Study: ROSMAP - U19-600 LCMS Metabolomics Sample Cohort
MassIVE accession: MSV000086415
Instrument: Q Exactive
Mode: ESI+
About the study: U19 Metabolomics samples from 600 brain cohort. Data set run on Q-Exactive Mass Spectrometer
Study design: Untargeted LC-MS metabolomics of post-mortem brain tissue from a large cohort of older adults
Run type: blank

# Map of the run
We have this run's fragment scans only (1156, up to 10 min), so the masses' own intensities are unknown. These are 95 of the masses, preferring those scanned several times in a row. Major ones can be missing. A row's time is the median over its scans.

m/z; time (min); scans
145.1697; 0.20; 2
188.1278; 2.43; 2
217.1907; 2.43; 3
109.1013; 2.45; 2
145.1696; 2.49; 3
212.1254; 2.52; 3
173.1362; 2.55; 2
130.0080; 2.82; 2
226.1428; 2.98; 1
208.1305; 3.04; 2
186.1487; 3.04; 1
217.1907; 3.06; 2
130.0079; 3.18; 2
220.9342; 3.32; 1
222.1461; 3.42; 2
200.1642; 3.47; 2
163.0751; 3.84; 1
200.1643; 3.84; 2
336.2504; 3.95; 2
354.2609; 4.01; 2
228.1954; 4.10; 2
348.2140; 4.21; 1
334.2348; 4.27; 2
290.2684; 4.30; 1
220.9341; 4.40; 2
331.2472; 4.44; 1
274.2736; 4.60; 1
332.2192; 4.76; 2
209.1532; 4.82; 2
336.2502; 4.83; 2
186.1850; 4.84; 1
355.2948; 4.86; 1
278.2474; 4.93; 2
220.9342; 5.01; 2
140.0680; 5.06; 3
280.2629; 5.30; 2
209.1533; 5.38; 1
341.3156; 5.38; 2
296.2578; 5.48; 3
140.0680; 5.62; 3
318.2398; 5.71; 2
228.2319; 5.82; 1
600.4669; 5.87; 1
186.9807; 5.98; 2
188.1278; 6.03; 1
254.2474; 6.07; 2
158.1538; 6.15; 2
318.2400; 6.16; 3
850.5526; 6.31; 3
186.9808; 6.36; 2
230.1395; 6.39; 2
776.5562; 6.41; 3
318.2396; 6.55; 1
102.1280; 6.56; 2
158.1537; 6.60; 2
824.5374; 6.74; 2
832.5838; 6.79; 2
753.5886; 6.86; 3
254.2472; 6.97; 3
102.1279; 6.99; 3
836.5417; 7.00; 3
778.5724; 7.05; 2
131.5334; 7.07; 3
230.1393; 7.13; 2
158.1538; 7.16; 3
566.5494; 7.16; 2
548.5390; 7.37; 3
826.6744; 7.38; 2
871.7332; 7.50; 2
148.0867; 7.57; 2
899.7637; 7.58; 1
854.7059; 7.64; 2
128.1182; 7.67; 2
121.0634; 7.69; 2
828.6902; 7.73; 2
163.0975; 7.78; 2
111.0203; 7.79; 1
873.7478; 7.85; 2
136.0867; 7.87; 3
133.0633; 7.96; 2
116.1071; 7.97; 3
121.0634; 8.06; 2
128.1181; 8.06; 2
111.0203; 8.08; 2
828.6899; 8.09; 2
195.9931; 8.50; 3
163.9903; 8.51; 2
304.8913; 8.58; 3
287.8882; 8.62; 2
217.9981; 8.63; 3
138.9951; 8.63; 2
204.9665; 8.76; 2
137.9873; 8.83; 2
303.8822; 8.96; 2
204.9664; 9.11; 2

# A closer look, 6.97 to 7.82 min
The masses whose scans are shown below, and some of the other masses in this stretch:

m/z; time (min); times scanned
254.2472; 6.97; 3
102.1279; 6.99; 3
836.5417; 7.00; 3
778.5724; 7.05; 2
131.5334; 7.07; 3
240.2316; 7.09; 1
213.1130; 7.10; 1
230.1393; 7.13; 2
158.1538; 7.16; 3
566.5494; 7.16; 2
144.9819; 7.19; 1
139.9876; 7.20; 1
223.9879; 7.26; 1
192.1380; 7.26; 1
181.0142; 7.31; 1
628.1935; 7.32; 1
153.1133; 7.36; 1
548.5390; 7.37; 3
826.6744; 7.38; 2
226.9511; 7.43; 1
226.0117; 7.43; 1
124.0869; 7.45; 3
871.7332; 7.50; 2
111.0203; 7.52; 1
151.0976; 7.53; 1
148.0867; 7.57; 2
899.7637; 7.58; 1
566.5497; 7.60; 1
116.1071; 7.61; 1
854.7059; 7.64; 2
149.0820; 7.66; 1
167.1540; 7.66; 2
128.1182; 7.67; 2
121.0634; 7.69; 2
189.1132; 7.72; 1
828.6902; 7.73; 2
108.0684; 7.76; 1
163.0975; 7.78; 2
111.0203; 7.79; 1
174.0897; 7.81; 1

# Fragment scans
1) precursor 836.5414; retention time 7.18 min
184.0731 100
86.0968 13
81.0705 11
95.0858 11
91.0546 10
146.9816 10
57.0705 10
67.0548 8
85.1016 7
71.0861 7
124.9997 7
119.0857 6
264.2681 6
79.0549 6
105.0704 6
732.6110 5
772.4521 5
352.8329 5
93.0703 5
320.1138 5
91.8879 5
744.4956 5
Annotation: Ion formula probably C46H79NO10P+. Confidence 0.69. Likely class: Glycerophospholipids.
Peak assignments:
57.0705 C4H9+
67.0548 C5H7+
71.0861 C5H11+
79.0549 C6H7+
81.0705 C6H9+
85.1016 C6H13+
86.0968 C5H12N+
91.0546 C7H7+
93.0703 C7H9+
95.0858 C7H11+
105.0704 C8H9+
119.0857 C9H11+
124.9997 C2H6O4P+
184.0731 C5H15NO4P+
264.2681 C18H34N+
320.1138 C16H18NO6+
744.4956 C43H71NO7P+

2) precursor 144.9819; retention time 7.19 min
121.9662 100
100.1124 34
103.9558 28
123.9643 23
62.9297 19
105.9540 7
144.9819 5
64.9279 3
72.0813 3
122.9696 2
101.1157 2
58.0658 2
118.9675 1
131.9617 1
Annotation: Likely inorganic or metal-containing ion. Confidence 0.80.

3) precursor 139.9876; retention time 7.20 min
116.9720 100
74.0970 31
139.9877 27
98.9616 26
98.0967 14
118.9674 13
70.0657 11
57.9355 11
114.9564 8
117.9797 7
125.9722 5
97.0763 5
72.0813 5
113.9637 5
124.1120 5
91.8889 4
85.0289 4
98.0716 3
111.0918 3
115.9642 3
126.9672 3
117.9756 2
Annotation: Likely inorganic or metal-containing ion. Confidence 0.80.

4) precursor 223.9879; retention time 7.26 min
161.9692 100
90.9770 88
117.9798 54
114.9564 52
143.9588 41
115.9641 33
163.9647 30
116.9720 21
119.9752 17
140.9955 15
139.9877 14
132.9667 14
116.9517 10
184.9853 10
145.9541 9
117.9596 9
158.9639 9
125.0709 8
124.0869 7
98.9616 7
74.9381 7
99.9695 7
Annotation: Likely inorganic or metal-containing ion. Confidence 0.80.

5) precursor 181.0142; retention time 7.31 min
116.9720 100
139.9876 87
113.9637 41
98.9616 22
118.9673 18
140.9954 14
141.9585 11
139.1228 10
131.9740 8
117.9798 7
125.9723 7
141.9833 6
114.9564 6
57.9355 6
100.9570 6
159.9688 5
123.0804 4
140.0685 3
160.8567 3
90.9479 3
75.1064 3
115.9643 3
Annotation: Likely inorganic or metal-containing ion. Confidence 0.80.

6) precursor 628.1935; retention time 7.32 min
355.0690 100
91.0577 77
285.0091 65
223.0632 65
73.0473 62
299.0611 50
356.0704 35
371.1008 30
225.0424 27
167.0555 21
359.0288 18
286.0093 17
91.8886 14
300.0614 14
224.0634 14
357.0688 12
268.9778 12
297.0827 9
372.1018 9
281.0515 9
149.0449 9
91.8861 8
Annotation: Likely siloxane background ion. Confidence 0.95.

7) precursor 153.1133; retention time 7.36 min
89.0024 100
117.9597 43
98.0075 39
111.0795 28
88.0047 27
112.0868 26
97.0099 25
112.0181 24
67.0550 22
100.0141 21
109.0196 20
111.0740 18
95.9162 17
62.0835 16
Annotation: Ion formula probably C7H13N4+. A better scan would help confirm this. Much of the strong signal is not assigned to this ion.

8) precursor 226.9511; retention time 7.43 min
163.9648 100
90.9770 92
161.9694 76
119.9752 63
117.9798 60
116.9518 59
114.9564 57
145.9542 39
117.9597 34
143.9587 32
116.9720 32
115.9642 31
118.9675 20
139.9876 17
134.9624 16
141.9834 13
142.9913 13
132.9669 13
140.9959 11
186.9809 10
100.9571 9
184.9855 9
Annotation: Likely salt cluster ion. Confidence 0.80.

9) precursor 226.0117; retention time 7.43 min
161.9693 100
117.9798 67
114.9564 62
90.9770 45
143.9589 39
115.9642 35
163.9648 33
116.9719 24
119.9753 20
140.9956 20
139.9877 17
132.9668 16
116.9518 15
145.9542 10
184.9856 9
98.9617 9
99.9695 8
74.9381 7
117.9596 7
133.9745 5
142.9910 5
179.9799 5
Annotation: Likely inorganic or metal-containing ion. Confidence 0.80.

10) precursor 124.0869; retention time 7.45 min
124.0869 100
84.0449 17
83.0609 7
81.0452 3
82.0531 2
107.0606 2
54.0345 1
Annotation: Composition C6H10N3+; not identified further.

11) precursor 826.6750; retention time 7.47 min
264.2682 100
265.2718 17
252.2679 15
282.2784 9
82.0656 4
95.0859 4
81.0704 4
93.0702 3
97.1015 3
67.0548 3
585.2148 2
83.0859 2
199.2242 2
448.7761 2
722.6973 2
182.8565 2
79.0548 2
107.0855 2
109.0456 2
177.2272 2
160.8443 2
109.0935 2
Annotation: Probably HexCer 42:2;O3, C48H91NO9, as [M+H]+. Confidence 0.89.
Peak assignments:
82.0656 C5H8N+
95.0859 C7H11+
252.2679 C17H34N+
264.2682 C18H34N+
282.2784 C18H36NO+

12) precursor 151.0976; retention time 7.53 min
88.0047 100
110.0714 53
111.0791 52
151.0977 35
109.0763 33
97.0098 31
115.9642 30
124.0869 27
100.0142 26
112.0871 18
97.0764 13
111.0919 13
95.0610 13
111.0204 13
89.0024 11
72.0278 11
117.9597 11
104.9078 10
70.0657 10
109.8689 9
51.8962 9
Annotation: Composition C7H11N4+; not identified further. A better scan would help confirm this.

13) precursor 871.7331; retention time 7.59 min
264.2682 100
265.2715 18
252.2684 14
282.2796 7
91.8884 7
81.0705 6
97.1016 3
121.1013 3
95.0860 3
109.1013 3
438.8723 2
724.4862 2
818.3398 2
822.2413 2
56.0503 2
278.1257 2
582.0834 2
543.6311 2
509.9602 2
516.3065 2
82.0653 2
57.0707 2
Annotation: Ion formula probably C50H99N2O9+. Confidence 0.67.
Peak assignments:
81.0705 C6H9+
252.2684 C17H34N+
264.2682 C18H34N+
282.2796 C18H36NO+

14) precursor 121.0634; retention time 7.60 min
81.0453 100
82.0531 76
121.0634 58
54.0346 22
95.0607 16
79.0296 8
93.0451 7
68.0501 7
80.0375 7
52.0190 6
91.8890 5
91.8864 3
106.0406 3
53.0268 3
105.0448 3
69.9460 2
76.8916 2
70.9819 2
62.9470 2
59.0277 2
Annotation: Small ions: 93.0451 C5H5N2+, 81.0453 C4H5N2+, 79.0296 C4H3N2+, 68.0501 C4H6N+. Formula: undetermined. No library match.

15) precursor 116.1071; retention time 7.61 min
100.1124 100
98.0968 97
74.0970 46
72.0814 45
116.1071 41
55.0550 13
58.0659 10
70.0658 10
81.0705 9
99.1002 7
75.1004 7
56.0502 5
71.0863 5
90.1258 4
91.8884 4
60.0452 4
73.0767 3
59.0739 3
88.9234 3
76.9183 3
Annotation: Composition C6H14NO+; not identified further. Confidence 1.00. Likely class: Organooxygen compounds.
Peak assignments:
55.0550 C4H7+
56.0502 C3H6N+
58.0659 C3H8N+
70.0658 C4H8N+
71.0863 C5H11+
72.0814 C4H10N+
74.0970 C4H12N+
81.0705 C6H9+
98.0968 C6H12N+
116.1071 precursor

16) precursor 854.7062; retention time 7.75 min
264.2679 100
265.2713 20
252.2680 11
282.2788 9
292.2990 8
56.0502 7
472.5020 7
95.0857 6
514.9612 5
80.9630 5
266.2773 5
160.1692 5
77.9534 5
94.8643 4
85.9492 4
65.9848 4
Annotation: Ion formula probably C50H96NO9+.

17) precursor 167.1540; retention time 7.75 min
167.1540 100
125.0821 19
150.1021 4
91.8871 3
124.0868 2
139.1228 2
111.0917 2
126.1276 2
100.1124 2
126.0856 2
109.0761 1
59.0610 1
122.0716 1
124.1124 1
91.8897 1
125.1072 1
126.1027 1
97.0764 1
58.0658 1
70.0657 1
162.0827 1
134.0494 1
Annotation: Ion formula probably C10H19N2+. A better scan would help confirm this.

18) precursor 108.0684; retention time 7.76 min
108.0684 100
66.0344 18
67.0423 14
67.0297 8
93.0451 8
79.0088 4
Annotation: Small ions: 93.0451 C5H5N2+, 67.0297 C3H3N2+, 66.0344 C4H4N+. Formula: undetermined. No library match.

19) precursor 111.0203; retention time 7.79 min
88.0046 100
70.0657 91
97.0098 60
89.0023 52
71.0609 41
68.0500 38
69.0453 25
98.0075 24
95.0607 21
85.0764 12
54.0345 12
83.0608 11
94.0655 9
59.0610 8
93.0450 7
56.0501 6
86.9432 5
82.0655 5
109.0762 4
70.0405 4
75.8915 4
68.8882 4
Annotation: Formula: undetermined. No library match.

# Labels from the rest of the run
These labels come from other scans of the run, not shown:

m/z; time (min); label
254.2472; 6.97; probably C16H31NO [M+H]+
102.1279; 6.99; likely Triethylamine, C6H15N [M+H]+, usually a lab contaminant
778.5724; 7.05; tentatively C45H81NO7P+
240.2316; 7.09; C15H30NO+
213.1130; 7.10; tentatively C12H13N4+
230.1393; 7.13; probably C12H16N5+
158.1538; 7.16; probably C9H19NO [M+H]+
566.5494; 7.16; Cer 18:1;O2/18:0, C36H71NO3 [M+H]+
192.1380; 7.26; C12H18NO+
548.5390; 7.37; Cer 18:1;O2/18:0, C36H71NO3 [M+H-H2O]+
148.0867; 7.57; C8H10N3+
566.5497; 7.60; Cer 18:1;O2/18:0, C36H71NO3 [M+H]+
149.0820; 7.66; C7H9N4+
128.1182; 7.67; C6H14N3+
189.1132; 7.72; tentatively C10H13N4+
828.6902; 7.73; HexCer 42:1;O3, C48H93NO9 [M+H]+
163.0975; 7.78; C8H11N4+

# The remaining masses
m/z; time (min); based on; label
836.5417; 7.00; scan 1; tentatively C46H79NO10P+
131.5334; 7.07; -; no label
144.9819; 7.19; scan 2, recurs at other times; probably an inorganic or metal-containing ion (perhaps background, or a peak's tail)
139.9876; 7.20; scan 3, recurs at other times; probably an inorganic or metal-containing ion (perhaps background, or a peak's tail)
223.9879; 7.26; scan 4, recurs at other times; probably an inorganic or metal-containing ion (perhaps background, or a peak's tail)
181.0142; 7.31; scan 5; probably an inorganic or metal-containing ion
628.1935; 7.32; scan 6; probably a siloxane background ion
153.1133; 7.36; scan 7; tentatively C7H13N4+ (the spectrum may be mixed)
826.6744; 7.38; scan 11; likely HexCer 42:2;O3, C48H91NO9 [M+H]+
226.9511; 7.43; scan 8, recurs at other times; probably a salt cluster ion (perhaps background, or a peak's tail)
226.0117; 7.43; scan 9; probably an inorganic or metal-containing ion
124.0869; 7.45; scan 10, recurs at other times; probably C6H10N3+ (perhaps background, or a peak's tail)
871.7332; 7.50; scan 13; tentatively C50H99N2O9+
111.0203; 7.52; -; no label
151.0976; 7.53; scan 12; probably C7H11N4+
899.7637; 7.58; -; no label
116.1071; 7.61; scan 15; C6H14NO+
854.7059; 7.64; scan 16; tentatively C50H96NO9+
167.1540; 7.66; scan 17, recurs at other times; tentatively C10H19N2+ (perhaps background, or a peak's tail)
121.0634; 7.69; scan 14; no label
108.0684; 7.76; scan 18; no label
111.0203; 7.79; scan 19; no label
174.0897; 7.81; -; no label